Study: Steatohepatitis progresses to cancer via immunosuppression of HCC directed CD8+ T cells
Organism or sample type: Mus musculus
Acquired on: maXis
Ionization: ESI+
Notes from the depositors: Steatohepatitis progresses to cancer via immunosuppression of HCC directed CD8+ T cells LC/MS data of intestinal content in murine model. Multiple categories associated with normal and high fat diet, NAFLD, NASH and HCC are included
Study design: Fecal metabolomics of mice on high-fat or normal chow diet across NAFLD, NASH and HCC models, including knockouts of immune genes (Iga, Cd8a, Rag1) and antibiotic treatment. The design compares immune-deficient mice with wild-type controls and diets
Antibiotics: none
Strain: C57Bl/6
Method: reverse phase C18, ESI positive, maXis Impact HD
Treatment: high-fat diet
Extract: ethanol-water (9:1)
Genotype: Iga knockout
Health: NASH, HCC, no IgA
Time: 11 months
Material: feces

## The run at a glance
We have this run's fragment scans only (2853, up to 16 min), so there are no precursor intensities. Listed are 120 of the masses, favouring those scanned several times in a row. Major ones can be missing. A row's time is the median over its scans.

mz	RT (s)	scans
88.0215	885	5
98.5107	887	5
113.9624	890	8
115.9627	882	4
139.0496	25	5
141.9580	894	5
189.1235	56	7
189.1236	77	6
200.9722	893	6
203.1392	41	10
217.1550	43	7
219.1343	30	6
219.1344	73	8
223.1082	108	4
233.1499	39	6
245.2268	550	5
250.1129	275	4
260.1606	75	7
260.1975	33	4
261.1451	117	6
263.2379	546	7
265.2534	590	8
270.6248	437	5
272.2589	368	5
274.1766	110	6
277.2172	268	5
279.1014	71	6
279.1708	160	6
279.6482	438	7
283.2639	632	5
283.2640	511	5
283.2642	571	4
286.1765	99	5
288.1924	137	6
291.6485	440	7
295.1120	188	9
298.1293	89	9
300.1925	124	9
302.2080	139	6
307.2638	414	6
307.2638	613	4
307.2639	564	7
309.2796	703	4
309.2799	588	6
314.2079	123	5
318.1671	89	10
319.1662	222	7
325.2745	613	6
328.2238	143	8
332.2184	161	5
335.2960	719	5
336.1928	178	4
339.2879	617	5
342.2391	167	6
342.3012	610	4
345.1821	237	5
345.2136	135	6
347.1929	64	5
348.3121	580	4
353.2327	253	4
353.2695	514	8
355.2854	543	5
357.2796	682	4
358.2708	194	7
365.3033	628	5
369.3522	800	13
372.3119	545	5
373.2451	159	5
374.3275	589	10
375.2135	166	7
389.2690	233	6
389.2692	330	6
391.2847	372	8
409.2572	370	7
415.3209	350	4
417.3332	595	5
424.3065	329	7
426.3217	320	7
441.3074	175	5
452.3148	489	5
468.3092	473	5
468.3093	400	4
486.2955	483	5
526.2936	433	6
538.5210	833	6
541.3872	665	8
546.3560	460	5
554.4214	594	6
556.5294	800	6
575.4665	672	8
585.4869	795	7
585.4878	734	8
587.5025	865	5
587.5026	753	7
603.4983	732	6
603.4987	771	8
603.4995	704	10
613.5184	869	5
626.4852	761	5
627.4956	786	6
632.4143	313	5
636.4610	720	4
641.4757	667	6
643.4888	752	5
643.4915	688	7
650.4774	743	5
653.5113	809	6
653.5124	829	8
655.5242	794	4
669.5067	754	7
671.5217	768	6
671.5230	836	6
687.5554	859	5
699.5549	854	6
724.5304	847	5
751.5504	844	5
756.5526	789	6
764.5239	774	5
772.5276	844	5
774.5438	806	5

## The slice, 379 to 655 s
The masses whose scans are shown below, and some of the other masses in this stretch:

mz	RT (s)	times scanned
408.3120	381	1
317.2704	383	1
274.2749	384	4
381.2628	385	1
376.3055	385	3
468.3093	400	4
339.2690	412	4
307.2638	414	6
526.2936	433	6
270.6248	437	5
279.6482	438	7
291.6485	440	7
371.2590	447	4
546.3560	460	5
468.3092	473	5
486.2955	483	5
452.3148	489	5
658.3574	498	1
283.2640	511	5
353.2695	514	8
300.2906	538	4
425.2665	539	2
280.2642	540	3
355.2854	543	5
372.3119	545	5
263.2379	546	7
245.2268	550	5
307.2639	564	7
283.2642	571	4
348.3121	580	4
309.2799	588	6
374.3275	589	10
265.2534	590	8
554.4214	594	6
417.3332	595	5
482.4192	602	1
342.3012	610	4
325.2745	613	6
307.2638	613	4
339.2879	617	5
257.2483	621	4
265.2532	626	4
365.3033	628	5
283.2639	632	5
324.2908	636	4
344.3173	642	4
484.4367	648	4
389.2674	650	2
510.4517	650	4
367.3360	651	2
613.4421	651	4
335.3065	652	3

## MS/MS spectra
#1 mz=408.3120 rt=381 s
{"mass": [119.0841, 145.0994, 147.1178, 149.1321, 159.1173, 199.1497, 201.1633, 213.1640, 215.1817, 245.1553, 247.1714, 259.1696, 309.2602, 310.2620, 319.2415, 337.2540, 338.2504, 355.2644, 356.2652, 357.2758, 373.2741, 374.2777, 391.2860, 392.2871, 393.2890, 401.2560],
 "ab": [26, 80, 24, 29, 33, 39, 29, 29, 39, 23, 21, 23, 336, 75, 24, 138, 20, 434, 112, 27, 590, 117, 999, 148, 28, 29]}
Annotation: Ion formula C24H42NO4+; adduct and structure open. This scan alone may not settle the call.

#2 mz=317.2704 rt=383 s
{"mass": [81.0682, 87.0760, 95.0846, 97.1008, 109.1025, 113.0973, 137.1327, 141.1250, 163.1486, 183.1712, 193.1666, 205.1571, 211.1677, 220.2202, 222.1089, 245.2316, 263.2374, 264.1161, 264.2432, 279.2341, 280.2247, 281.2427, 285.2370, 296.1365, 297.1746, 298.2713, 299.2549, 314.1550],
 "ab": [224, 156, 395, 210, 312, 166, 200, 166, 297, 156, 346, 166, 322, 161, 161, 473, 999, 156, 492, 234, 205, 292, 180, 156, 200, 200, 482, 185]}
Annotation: Ion formula C18H37O4+; adduct and structure open. This scan alone may not settle the call. Much of the strong signal is not assigned to this ion.

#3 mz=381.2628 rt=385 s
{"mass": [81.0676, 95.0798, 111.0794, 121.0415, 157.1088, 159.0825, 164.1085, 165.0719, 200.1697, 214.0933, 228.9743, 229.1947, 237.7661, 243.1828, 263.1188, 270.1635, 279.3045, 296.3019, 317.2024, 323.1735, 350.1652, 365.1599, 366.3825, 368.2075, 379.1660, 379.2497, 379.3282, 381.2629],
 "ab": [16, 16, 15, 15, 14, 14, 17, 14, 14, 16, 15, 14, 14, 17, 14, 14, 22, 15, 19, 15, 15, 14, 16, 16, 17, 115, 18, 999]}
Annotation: Tentative composition C22H37O5+. This scan alone may not settle the call.

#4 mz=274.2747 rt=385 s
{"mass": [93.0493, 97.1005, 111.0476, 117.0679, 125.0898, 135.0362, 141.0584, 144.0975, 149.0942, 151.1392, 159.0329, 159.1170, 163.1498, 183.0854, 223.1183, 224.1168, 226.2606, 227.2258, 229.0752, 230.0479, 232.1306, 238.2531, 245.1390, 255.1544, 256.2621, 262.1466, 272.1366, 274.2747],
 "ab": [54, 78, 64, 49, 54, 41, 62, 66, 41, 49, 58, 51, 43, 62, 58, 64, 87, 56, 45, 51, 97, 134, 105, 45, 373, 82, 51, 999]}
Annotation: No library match. Candidate ion formulas, none certain: C16H36NO2+ 0.58. The first would be C16H35NO2 as [M+H]+. If C16H36NO2+: assigned product ions: 256.2621 C16H34NO+, 238.2531 C16H32N+, 97.1005 C7H13+. Neutral losses: H2O to 256.2621, 2 H2O to 238.2531.

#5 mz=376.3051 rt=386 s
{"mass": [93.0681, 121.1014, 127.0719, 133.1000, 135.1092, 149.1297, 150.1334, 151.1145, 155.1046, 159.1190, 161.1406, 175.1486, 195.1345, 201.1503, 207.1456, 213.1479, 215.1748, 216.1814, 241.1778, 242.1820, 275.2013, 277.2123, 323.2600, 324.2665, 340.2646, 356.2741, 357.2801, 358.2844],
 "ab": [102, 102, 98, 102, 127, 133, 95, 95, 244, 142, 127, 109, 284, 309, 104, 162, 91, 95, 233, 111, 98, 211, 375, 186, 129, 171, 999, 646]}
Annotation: Tentative composition C20H42NO5+. This scan alone may not settle the call. Much of the strong signal is not assigned to this ion.

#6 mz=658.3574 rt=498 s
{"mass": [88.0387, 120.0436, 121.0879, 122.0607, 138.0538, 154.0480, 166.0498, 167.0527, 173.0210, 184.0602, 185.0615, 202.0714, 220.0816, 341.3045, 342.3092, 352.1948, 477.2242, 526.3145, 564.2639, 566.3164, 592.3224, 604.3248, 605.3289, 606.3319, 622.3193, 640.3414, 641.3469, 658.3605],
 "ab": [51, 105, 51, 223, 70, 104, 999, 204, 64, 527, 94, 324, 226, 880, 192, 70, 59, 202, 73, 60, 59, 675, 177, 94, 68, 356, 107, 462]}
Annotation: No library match. No confident formula. Neutral losses: H2O to 640.3414, C5H8O4 to 526.3145. By mass alone: 88.0387 C3H6NO2+.

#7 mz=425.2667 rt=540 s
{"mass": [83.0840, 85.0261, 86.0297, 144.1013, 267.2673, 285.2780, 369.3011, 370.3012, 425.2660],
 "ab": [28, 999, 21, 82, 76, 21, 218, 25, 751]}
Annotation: Tentative composition C20H42O7P+. This scan alone may not settle the call. Much of the strong signal is not assigned to this ion.

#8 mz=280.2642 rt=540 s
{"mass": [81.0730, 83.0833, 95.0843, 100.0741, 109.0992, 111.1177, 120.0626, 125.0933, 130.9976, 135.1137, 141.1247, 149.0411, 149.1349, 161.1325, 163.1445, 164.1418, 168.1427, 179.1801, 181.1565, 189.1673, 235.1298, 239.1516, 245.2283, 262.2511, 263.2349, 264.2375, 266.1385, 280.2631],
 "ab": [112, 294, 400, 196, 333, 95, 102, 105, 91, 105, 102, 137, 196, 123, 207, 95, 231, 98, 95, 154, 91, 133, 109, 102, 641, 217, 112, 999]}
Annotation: Ion formula C18H34NO+; adduct and structure open. Much of the strong signal is not assigned to this ion.

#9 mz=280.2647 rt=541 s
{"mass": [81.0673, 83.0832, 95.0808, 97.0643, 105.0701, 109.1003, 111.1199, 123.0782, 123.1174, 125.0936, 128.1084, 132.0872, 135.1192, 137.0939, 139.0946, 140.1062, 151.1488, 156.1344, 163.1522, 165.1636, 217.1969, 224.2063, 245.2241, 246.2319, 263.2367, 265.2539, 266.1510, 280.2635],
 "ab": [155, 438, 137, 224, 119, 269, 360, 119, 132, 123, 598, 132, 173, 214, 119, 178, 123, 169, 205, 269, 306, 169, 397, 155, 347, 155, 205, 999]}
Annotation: Tentative composition C18H34NO+.

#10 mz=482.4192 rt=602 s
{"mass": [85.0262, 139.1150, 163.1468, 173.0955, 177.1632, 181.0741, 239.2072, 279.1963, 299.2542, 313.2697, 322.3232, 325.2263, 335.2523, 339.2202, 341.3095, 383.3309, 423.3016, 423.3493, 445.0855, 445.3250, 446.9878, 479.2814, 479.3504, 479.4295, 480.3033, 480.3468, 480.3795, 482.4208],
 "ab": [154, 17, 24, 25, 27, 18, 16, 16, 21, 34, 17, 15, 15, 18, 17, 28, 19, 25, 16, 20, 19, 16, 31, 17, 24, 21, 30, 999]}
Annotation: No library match. No confident formula. By mass alone: 163.1468 C12H19+.

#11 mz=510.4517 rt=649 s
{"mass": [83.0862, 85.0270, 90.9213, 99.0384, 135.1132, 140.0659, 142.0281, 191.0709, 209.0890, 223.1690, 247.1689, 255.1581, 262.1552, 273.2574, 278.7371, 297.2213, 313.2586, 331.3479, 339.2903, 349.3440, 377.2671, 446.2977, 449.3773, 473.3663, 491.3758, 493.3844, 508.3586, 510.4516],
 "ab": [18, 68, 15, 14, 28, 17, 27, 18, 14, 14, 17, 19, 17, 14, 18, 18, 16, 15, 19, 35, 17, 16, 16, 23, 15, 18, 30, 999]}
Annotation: Tentative composition C31H60NO4+. This scan alone may not settle the call.

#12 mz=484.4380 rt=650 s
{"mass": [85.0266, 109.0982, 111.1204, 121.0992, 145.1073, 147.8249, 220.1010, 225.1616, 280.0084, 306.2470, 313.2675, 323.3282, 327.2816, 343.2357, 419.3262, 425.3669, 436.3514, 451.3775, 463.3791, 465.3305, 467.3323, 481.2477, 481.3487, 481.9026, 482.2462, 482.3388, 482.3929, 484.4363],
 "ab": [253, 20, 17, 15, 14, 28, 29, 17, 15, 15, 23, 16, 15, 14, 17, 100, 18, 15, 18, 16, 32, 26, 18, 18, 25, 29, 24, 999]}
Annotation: Tentative composition C29H58NO4+.

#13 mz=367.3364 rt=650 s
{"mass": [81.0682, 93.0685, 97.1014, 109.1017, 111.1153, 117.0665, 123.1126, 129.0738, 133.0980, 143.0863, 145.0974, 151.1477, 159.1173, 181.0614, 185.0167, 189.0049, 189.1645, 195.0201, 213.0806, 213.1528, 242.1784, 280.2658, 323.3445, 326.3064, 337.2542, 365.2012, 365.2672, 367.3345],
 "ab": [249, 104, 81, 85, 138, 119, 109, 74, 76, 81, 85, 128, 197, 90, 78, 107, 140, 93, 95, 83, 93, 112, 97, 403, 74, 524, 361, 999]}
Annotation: Tentative composition C27H43+. This scan alone may not settle the call.

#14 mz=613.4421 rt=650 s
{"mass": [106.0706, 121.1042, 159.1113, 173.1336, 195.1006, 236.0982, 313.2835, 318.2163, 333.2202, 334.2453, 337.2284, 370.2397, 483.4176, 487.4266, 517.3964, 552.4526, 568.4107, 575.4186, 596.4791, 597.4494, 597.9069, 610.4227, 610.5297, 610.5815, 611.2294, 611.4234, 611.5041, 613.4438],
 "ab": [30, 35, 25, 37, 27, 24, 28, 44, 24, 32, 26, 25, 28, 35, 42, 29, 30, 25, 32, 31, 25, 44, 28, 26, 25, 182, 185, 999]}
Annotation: Tentative composition C36H62NaO6+. This ion alone may not settle the call.

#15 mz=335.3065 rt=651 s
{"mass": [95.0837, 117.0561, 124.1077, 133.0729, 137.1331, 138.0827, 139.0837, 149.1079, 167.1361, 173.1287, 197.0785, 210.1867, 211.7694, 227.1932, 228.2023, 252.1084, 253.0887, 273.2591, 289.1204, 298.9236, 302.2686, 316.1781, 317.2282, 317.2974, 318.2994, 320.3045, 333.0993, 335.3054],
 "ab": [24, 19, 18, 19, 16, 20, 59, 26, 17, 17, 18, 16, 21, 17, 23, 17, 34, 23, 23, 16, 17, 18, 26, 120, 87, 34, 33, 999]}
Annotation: Tentative composition C21H39N2O+. This scan alone may not settle the call.

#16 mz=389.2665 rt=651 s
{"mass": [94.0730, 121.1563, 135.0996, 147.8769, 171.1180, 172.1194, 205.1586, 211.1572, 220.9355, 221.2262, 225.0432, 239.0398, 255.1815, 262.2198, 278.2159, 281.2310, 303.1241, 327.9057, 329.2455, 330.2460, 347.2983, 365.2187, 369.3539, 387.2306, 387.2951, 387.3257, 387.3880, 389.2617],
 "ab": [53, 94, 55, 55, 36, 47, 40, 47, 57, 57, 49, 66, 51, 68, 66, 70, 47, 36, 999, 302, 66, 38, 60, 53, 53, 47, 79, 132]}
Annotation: Ion C22H38NaO4+, likely [M+Na]+ of C22H38O4; structure open. This scan alone may not settle the call.
Peak assignments:
- 205.1586 C14H21O+
- 221.2262 C16H29+
- 329.2455 C22H33O2+
- 389.2617 C22H38NaO4+ (precursor)
Candidates for C22H38O4 [M+Na]+, with the chance of each:
- CC(=O)OC1(C)CCC2C(C)(C)CCCC2(C)C1CCC(C)CC(=O)O 0.27
- none of these 0.73

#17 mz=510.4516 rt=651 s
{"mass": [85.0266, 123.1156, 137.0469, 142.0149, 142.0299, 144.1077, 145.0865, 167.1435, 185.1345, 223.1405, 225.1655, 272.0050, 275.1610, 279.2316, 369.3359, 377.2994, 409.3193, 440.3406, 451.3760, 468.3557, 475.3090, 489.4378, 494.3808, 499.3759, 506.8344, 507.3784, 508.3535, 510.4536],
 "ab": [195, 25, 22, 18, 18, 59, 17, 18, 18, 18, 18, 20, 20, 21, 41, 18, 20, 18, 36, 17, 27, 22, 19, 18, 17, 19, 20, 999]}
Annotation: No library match. No confident formula. Neutral losses: C3H9N to 451.3760. By mass alone: 123.1156 C9H15+.

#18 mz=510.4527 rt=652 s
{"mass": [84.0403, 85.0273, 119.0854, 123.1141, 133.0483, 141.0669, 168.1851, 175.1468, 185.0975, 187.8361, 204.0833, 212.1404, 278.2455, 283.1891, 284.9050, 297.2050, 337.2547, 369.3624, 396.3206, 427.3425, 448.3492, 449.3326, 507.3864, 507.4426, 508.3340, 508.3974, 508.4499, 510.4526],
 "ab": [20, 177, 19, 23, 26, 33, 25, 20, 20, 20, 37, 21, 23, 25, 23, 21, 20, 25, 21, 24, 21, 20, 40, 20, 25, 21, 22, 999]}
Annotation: Tentative composition C31H60NO4+.

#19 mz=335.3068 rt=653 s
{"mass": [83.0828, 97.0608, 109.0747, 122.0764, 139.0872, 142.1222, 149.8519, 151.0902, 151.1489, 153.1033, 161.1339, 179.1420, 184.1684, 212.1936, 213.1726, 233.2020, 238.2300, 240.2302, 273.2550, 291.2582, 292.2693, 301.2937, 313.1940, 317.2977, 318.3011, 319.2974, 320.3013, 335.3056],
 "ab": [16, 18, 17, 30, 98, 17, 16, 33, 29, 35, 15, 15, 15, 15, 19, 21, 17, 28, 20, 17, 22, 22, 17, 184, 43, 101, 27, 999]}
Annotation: Tentative composition C21H39N2O+. This scan alone may not settle the call.

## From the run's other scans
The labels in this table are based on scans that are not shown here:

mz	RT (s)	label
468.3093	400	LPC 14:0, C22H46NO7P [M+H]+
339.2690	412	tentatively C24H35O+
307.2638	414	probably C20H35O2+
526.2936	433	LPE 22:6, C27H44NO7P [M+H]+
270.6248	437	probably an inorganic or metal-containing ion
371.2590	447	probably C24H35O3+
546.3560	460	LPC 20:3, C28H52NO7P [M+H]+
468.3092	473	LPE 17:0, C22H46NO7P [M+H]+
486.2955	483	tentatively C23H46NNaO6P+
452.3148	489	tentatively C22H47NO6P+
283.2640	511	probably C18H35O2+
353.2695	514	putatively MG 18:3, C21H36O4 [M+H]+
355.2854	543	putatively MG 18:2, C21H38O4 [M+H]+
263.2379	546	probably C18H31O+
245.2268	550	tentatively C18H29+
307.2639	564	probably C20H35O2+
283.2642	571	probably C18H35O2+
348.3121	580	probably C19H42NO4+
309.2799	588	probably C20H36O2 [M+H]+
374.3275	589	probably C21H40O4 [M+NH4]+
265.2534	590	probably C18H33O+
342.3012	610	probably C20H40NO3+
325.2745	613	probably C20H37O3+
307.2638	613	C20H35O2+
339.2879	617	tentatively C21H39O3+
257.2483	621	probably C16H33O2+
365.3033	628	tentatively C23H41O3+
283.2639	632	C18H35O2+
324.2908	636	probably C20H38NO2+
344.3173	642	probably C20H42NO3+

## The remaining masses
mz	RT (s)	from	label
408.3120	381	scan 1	probably C24H42NO4+
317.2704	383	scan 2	probably C18H37O4+ (the spectrum may be mixed)
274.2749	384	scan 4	unlabelled
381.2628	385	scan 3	tentatively C22H37O5+
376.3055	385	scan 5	tentatively C20H42NO5+ (the spectrum may be mixed)
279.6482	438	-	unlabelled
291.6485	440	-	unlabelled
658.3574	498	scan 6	unlabelled
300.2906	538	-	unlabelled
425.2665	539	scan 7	tentatively C20H42O7P+ (the spectrum may be mixed)
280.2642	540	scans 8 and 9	probably C18H34NO+ (the spectrum may be mixed)
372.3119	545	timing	probably [M+NH4]+ of the molecule that gives 355.2854 (putatively MG 18:2)
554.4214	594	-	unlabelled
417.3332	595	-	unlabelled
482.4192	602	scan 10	unlabelled
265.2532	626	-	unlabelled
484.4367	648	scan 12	tentatively C29H58NO4+
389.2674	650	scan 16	probably C22H38O4 [M+Na]+
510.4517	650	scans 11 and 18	tentatively C31H60NO4+
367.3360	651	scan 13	tentatively C27H43+
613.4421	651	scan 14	tentatively C36H62NaO6+
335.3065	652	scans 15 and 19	tentatively C21H39N2O+

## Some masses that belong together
- At 543 s, 2 masses probably come from one molecule, putatively MG 18:2 (C21H38O4): 355.2854 [M+H]+ and 372.3119 [M+NH4]+.